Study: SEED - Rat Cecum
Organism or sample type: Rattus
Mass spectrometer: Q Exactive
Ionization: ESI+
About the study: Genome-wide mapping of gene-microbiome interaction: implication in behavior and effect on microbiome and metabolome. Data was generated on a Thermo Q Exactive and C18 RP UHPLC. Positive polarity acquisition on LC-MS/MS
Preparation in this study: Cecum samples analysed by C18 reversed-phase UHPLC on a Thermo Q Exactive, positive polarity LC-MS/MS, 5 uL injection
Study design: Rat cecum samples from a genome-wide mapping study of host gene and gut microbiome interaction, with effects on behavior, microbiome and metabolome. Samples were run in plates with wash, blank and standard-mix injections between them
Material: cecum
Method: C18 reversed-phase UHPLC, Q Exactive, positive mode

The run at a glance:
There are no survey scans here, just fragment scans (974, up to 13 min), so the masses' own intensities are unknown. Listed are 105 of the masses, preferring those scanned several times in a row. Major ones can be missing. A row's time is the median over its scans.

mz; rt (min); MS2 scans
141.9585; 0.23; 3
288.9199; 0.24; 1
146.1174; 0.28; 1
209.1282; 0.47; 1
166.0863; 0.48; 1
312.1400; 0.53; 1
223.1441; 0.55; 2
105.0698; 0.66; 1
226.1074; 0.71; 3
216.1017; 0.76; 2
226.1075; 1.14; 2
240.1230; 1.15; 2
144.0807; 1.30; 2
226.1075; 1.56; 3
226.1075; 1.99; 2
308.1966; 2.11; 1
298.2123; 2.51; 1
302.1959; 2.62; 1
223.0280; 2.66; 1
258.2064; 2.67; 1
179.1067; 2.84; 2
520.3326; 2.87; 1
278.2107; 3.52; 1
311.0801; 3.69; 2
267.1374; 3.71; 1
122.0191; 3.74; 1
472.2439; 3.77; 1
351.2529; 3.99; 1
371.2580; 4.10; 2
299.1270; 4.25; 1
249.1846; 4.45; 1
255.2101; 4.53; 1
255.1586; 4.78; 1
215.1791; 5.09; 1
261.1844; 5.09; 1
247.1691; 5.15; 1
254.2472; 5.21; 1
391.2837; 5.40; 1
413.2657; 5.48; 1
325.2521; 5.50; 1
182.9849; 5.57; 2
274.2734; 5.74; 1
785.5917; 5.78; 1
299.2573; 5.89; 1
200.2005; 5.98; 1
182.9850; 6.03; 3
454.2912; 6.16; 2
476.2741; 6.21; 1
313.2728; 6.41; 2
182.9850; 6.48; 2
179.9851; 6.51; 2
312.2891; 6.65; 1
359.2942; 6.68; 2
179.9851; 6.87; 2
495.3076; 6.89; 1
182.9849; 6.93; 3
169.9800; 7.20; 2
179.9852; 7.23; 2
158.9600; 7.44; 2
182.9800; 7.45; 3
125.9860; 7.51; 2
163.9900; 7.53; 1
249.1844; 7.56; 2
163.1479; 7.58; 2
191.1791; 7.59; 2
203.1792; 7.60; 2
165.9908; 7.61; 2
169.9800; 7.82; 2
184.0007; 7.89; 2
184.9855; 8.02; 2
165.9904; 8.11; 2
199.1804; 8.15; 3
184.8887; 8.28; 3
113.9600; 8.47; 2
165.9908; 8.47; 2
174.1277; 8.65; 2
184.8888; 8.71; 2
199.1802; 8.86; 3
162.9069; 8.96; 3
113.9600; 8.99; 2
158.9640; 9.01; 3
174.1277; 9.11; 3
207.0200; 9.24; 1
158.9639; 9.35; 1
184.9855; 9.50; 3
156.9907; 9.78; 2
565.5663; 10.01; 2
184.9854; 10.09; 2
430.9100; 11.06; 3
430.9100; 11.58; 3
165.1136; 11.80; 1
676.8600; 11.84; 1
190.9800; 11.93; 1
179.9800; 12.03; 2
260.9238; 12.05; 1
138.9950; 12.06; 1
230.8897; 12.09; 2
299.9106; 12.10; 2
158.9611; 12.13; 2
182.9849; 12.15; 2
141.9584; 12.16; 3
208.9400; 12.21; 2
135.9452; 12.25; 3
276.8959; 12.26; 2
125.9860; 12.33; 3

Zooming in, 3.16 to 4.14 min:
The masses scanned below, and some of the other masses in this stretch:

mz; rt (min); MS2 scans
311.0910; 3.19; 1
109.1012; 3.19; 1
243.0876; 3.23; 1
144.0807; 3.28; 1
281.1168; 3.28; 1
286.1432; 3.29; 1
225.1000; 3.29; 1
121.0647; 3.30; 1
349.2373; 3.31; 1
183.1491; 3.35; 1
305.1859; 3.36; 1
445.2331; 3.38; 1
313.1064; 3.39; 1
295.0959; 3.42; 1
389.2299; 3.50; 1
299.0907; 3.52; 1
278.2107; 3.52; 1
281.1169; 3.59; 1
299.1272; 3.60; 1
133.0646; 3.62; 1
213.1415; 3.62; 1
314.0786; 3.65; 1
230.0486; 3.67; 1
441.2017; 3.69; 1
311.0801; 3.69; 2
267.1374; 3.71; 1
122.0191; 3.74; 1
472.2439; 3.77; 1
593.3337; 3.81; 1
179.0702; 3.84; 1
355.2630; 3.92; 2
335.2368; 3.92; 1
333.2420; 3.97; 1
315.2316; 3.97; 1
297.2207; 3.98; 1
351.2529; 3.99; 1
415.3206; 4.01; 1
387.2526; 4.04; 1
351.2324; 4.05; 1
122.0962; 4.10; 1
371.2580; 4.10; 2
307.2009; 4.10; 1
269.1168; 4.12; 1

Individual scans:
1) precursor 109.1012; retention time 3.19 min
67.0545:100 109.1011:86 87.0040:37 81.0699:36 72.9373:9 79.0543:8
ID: Composition C8H13+; not identified further. Confidence 1.00.
Peak assignments:
  67.0545 C5H7+ loss of C3H6
  79.0543 C6H7+ loss of C2H6
  81.0699 C6H9+ loss of C2H4
  109.1011 C8H13+ precursor

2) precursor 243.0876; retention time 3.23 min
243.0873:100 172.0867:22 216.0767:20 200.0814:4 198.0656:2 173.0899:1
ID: Best structure, with high confidence: lumichrome, Cc1cc2nc3[nH]c(=O)[nH]c(=O)c3nc2cc1C (C12H10N4O2, [M+H]+). Confidence 0.95. Class: Pteridines and derivatives.
Peak assignments:
  172.0867 C10H10N3+ loss of C2HNO2
  198.0656 C11H8N3O+ loss of CH3NO
  200.0814 C11H10N3O+ loss of HNCO
  216.0767 C11H10N3O2+ loss of HCN
  243.0873 C12H11N4O2+ precursor
Possible structures for C12H10N4O2 [M+H]+ (probability):
  lumichrome, Cc1cc2nc3[nH]c(=O)[nH]c(=O)c3nc2cc1C: 0.95
  not listed: 0.05

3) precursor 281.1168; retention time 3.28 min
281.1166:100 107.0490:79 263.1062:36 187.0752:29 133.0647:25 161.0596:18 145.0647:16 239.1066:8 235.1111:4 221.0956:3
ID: Composition C18H17O3+; not identified further. Confidence 1.00.
Peak assignments:
  107.0490 C7H7O+ loss of C11H10O2
  133.0647 C9H9O+ loss of C9H8O2
  145.0647 C10H9O+ loss of C8H8O2
  161.0596 C10H9O2+ loss of C8H8O
  187.0752 C12H11O2+ loss of C6H6O
  221.0956 C16H13O+ loss of C2H4O2
  235.1111 C17H15O+ loss of CH2O2
  239.1066 C16H15O2+ loss of C2H2O
  263.1062 C18H15O2+ loss of H2O
  281.1166 C18H17O3+ precursor

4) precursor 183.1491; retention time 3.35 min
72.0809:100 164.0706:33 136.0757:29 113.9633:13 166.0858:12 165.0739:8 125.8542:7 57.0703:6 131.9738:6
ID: Composition C10H19N2O+; not identified further. Confidence 0.98.
Peak assignments:
  57.0703 C4H9+ loss of C6H10N2O
  72.0809 C4H10N+ loss of C6H9NO

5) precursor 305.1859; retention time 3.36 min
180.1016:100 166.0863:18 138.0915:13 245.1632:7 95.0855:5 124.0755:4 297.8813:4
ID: Composition C17H25N2O3+; not identified further. Confidence 0.98.
Peak assignments:
  95.0855 C7H11+
  124.0755 C7H10NO+ loss of C10H15NO2
  138.0915 C8H12NO+ loss of C9H13NO2
  166.0863 C9H12NO2+ loss of C8H13NO
  180.1016 C10H14NO2+ loss of C7H11NO

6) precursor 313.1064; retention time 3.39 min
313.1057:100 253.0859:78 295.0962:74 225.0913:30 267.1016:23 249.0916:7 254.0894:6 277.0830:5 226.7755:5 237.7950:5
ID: Likely formula C18H16O5 ([M+H]+, ion C18H17O5+). Confidence 0.88.
Peak assignments:
  225.0913 C15H13O2+ loss of C3H4O3
  249.0916 C17H13O2+ loss of CH2O2 + H2O
  253.0859 C16H13O3+ loss of C2H4O2
  267.1016 C17H15O3+ loss of CH2O2
  295.0962 C18H15O4+ loss of H2O
  313.1057 C18H17O5+ precursor

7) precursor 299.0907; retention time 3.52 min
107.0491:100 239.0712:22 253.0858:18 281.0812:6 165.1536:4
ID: Composition C17H15O5+; not identified further. Confidence 1.00.
Peak assignments:
  107.0491 C7H7O+ loss of C10H8O4
  253.0858 C16H13O3+ loss of CH2O2
  281.0812 C17H13O4+ loss of H2O

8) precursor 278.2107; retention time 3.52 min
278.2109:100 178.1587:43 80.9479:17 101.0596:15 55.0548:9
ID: Composition C17H28NO2+; not identified further. Confidence 1.00.
Peak assignments:
  55.0548 C4H7+
  101.0596 C5H9O2+ loss of C12H19N
  178.1587 C12H20N+ loss of C5H8O2
  278.2109 C17H28NO2+ precursor

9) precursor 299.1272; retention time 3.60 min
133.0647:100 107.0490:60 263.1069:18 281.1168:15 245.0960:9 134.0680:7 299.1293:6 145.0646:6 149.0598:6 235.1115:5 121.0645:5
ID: Enterolactone, C18H18O4, [M+H]+, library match (level 2). SMILES O=C1OCC(Cc2cccc(O)c2)C1Cc1cccc(O)c1.
Peak assignments:
  107.0490 C7H7O+ (piece *Cc1cccc(O)c1)
  121.0645 C8H9O+ loss of C10H10O3
  133.0647 C9H9O+ loss of C9H10O3
  145.0646 C10H9O+ loss of C8H10O3
  149.0598 C9H9O2+ loss of C9H10O2
  235.1115 C17H15O+ loss of CH2O2 + H2O
  245.0960 C18H13O+ loss of 3 H2O
  263.1069 C18H15O2+ loss of 2 H2O
  281.1168 C18H17O3+ loss of H2O
  299.1293 C18H19O4+ precursor

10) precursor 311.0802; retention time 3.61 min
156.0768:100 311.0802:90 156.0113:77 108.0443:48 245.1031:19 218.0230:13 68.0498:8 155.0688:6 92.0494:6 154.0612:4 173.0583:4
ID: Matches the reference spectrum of Sulfadimethoxine. Formula C12H14N4O4S, ion [M+H]+, structure COc1cc(NS(=O)(=O)c2ccc(N)cc2)nc(OC)n1. The spectrum does not separate it from Sulfadoxine (COc1ncnc(NS(=O)(=O)c2ccc(N)cc2)c1OC).
Peak assignments:
  92.0494 C6H6N+
  108.0443 C6H6NO+
  154.0612 C6H8N3O2+ loss of C6H7NO2S
  156.0113 C6H6NO2S+ loss of C6H9N3O2
  156.0768 C6H10N3O2+ loss of C6H5NO2S
  218.0230 C6H8N3O4S+ loss of C6H7N
  245.1031 C12H13N4O2+ loss of H2O2S
  311.0802 C12H15N4O4S+ precursor

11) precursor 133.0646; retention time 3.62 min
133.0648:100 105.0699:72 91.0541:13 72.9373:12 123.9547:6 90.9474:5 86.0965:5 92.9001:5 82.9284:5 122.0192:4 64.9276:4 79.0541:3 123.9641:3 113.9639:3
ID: Composition C9H9O+; not identified further. Confidence 1.00.
Peak assignments:
  79.0541 C6H7+ loss of C3H2O
  91.0541 C7H7+ loss of C2H2O
  105.0699 C8H9+ loss of CO
  133.0648 C9H9O+ precursor
Possible structures (probability):
  indan-2-one, O=C1Cc2ccccc2C1 as [M+H]+: 0.06
  Phenylacetylcarbinol, CC(=O)C(O)c1ccccc1 as [M+H-H2O]+: 0.05
  not listed: 0.89

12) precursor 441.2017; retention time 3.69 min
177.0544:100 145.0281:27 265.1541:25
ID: Best structure, with high confidence: Diferuloyl putrescine, COc1cc(C=CC(=O)NCCCCNC(=O)C=Cc2ccc(O)c(OC)c2)ccc1O (C24H28N2O6, [M+H]+). Confidence 0.94.
Peak assignments:
  145.0281 C9H5O2+
  177.0544 C10H9O3+ feruloyl acylium
  265.1541 C14H21N2O3+ (piece *NCCCCNC(=O)C=Cc1ccc(O)c(OC)c1)
Possible structures for C24H28N2O6 [M+H]+ (probability):
  Diferuloyl putrescine, COc1cc(C=CC(=O)NCCCCNC(=O)C=Cc2ccc(O)c(OC)c2)ccc1O: 0.94
  not listed: 0.06

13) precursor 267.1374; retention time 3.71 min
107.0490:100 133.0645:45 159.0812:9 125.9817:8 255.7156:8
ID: Composition C18H19O2+; not identified further. Confidence 1.00.
Peak assignments:
  107.0490 C7H7O+ loss of C11H12O
  133.0645 C9H9O+ loss of C9H10O
  159.0812 C11H11O+ loss of C7H8O
Possible structures (probability):
  Enterodiol, OCC(Cc1cccc(O)c1)C(CO)Cc1cccc(O)c1 as [M+H-2H2O]+: 0.06
  4-[4-(4-hydroxyphenyl)cyclohex-3-en-1-yl]phenol, Oc1ccc(C2=CCC(c3ccc(O)cc3)CC2)cc1 as [M+H]+: 0.04
  not listed: 0.90

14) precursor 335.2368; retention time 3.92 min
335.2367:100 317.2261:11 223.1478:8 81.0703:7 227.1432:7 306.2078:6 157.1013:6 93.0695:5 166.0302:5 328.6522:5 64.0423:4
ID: Ion formula probably C24H31O+. Confidence 0.66.
Peak assignments:
  81.0703 C6H9+
  93.0695 C7H9+
  157.1013 C12H13+ loss of C12H18O
  223.1478 C17H19+ loss of C7H12O
  227.1432 C16H19O+ loss of C8H12
  317.2261 C24H29+ loss of H2O
  335.2367 C24H31O+ precursor

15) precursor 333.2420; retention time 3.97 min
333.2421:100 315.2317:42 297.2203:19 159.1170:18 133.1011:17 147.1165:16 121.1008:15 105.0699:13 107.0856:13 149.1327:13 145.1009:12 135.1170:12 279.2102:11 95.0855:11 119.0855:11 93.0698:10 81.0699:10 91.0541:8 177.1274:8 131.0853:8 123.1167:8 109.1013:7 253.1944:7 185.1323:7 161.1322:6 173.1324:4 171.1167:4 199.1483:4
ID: Composition C21H33O3+; not identified further. Confidence 1.00.
Peak assignments:
  81.0699 C6H9+
  91.0541 C7H7+
  93.0698 C7H9+
  95.0855 C7H11+
  105.0699 C8H9+
  107.0856 C8H11+
  109.1013 C8H13+
  119.0855 C9H11+
  121.1008 C9H13+
  123.1167 C9H15+
  131.0853 C10H11+
  133.1011 C10H13+
  135.1170 C10H15+ loss of C11H18O3
  145.1009 C11H13+ loss of C10H20O3
  147.1165 C11H15+ loss of C10H18O3
  149.1327 C11H17+ loss of C10H16O3
  159.1170 C12H15+ loss of C9H18O3
  161.1322 C12H17+ loss of C9H16O3
  171.1167 C13H15+ loss of C8H18O3
  173.1324 C13H17+ loss of C8H16O3
  177.1274 C12H17O+ loss of C9H16O2
  185.1323 C14H17+ loss of C7H16O3
  199.1483 C15H19+ loss of C6H14O3
  253.1944 C19H25+
  279.2102 C21H27+ loss of 3 H2O
  297.2203 C21H29O+ loss of 2 H2O
  315.2317 C21H31O2+ loss of H2O
  333.2421 C21H33O3+ precursor

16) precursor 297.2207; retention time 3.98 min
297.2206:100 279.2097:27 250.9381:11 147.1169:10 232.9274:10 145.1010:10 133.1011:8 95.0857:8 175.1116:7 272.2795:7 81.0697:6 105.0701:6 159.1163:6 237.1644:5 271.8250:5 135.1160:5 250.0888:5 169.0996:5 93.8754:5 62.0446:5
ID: Composition C21H29O+; not identified further. Confidence 0.97. Class: Steroids and steroid derivatives.
Peak assignments:
  81.0697 C6H9+
  95.0857 C7H11+
  105.0701 C8H9+ loss of C13H20O
  133.1011 C10H13+ loss of C11H16O
  135.1160 C10H15+ loss of C11H14O
  145.1010 C11H13+ loss of C10H16O
  147.1169 C11H15+ loss of C10H14O
  159.1163 C12H15+ loss of C9H14O
  175.1116 C12H15O+ loss of C9H14
  237.1644 C18H21+ loss of C3H8O
  279.2097 C21H27+ loss of H2O
  297.2206 C21H29O+ precursor

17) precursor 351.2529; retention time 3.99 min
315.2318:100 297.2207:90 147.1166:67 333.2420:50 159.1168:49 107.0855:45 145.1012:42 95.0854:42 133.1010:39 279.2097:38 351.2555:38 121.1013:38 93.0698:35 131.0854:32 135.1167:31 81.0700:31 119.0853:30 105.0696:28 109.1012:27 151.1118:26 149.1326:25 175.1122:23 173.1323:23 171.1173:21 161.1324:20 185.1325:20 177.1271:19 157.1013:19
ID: Likely formula C21H34O4 ([M+H]+, ion C21H35O4+). Confidence 0.95. Class: Steroids and steroid derivatives.
Peak assignments:
  81.0700 C6H9+
  93.0698 C7H9+
  95.0854 C7H11+
  105.0696 C8H9+
  107.0855 C8H11+
  109.1012 C8H13+
  119.0853 C9H11+
  121.1013 C9H13+
  131.0854 C10H11+
  133.1010 C10H13+
  135.1167 C10H15+
  145.1012 C11H13+
  147.1166 C11H15+
  149.1326 C11H17+
  151.1118 C10H15O+
  157.1013 C12H13+
  159.1168 C12H15+ loss of C9H20O4
  161.1324 C12H17+ loss of C9H18O4
  171.1173 C13H15+
  173.1323 C13H17+ loss of C8H18O4
  175.1122 C12H15O+ loss of C9H20O3
  177.1271 C12H17O+ loss of C9H18O3
  185.1325 C14H17+
  279.2097 C21H27+
  297.2207 C21H29O+ loss of 3 H2O
  315.2318 C21H31O2+ loss of 2 H2O
  333.2420 C21H33O3+ loss of H2O
  351.2555 C21H35O4+ precursor
Possible structures for C21H34O4 [M+H]+ (probability):
  3alpha,20alpha,21-Trihydroxy-5beta-pregnane-11-one, CC12CC(=O)C3C(CCC4CC(O)CCC43C)C1CCC2C(O)CO: 0.30
  Pregnanetriolone, CC(O)C1(O)CCC2C3CCC4CC(O)CCC4(C)C3C(=O)CC21C: 0.07
  not listed: 0.63

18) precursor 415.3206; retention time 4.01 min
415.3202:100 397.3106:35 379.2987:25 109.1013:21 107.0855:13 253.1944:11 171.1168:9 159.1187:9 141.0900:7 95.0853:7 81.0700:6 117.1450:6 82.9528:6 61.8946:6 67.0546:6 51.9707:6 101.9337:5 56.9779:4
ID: Composition C27H43O3+; not identified further. Confidence 1.00.
Peak assignments:
  67.0546 C5H7+
  81.0700 C6H9+
  95.0853 C7H11+
  107.0855 C8H11+
  109.1013 C8H13+
  141.0900 C8H13O2+
  171.1168 C13H15+
  253.1944 C19H25+ loss of C8H18O3
  379.2987 C27H39O+ loss of 2 H2O
  397.3106 C27H41O2+ loss of H2O
  415.3202 C27H43O3+ precursor

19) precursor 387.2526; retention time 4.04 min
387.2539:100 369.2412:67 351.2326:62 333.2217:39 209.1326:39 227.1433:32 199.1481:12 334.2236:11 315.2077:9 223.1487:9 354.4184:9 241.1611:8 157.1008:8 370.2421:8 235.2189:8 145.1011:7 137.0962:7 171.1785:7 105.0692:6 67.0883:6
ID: Composition C24H35O4+; not identified further. Confidence 1.00.
Peak assignments:
  105.0692 C8H9+
  137.0962 C9H13O+
  145.1011 C11H13+
  157.1008 C12H13+
  199.1481 C15H19+ loss of C9H16O4
  209.1326 C16H17+ loss of C8H18O4
  223.1487 C17H19+ loss of C7H16O4
  227.1433 C16H19O+ loss of C8H16O3
  333.2217 C24H29O+ loss of 3 H2O
  351.2326 C24H31O2+ loss of 2 H2O
  369.2412 C24H33O3+ loss of H2O
  387.2539 C24H35O4+ precursor

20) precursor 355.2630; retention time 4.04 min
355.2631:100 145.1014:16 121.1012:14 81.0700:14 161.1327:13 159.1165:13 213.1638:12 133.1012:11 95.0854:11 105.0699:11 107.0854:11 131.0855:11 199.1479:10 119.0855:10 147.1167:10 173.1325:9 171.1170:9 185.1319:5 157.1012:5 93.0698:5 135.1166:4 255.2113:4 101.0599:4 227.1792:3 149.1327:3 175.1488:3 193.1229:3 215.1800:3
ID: Composition C24H35O2+; not identified further. Confidence 1.00.
Peak assignments:
  81.0700 C6H9+
  93.0698 C7H9+
  95.0854 C7H11+
  101.0599 C5H9O2+
  105.0699 C8H9+
  107.0854 C8H11+
  119.0855 C9H11+
  121.1012 C9H13+
  131.0855 C10H11+
  133.1012 C10H13+
  135.1166 C10H15+
  145.1014 C11H13+
  147.1167 C11H15+
  149.1327 C11H17+
  157.1012 C12H13+ loss of C12H22O2
  159.1165 C12H15+ loss of C12H20O2
  161.1327 C12H17+ loss of C12H18O2
  171.1170 C13H15+ loss of C11H20O2
  173.1325 C13H17+ loss of C11H18O2
  175.1488 C13H19+ loss of C11H16O2
  185.1319 C14H17+ loss of C10H18O2
  193.1229 C12H17O2+ loss of C12H18
  199.1479 C15H19+ loss of C9H16O2
  213.1638 C16H21+ loss of C8H14O2
  215.1800 C16H23+ loss of C8H12O2
  227.1792 C17H23+ loss of C7H12O2
  255.2113 C19H27+ loss of C5H8O2
  355.2631 C24H35O2+ precursor

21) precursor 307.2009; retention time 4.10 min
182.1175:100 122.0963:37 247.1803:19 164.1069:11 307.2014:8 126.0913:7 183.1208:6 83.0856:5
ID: Ion formula probably C17H27N2O3+. Confidence 0.51.
Peak assignments:
  83.0856 C6H11+
  122.0963 C8H12N+ loss of C9H15NO3
  126.0913 C7H12NO+ loss of C10H15NO2
  164.1069 C10H14NO+ loss of C7H13NO2
  182.1175 C10H16NO2+ loss of C7H11NO
  247.1803 C15H23N2O+ loss of C2H4O2
  307.2014 C17H27N2O3+ precursor

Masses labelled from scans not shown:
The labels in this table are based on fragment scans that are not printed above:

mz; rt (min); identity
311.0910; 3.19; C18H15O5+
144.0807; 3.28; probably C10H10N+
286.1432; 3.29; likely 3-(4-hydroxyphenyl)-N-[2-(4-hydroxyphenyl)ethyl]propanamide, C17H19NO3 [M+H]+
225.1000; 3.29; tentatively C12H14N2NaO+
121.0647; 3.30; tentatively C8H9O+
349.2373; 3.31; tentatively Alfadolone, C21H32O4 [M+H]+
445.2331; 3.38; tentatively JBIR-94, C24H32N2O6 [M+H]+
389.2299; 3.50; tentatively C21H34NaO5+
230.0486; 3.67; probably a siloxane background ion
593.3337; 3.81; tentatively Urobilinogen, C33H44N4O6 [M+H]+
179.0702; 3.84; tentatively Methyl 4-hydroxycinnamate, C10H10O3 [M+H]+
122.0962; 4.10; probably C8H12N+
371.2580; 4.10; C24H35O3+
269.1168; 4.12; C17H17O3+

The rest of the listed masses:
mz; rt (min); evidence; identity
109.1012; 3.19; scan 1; C8H13+
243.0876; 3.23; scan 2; lumichrome, C12H10N4O2 [M+H]+
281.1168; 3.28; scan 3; C18H17O3+
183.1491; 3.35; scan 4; C10H19N2O+
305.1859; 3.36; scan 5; C17H25N2O3+
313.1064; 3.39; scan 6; probably C18H16O5 [M+H]+
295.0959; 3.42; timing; probably [M+H-H2O]+ of the molecule that gives 313.1064 (C18H16O5)
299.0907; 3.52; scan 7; C17H15O5+
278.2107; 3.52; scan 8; C17H28NO2+
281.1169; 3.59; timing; probably [M+H-H2O]+ of the molecule that gives 299.1272 (putatively Enterolactone)
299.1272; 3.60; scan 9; putatively Enterolactone, C18H18O4 [M+H]+
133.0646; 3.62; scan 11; C9H9O+
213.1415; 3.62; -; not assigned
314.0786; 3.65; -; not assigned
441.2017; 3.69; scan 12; Diferuloyl putrescine, C24H28N2O6 [M+H]+
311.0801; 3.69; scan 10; putatively Sulfadimethoxine or an isomer, C12H14N4O4S [M+H]+, often an added standard
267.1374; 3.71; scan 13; C18H19O2+
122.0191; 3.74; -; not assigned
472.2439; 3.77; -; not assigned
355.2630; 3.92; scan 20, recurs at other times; C24H35O2+ (perhaps background, or a peak's tail)
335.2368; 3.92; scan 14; tentatively C24H31O+
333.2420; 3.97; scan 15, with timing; probably [M+H-H2O]+ of the molecule that gives 351.2529 (C21H34O4)
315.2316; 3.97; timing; probably [M+H-2H2O]+ of the molecule that gives 351.2529 (C21H34O4)
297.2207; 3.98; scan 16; C21H29O+
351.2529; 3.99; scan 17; probably C21H34O4 [M+H]+
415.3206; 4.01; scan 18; C27H43O3+
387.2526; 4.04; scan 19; C24H35O4+
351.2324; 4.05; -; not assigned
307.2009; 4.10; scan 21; tentatively C17H27N2O3+

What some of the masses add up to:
- At 3.39 min, 2 masses probably come from one molecule, C18H16O5: 313.1064 [M+H]+ and 295.0959 [M+H-H2O]+.
- At 3.60 min, 2 masses probably come from one molecule, putatively Enterolactone (C18H18O4): 299.1272 [M+H]+ and 281.1169 [M+H-H2O]+.
- At 3.99 min, 3 masses probably come from one molecule, C21H34O4: 351.2529 [M+H]+, 333.2420 [M+H-H2O]+ and 315.2316 [M+H-2H2O]+.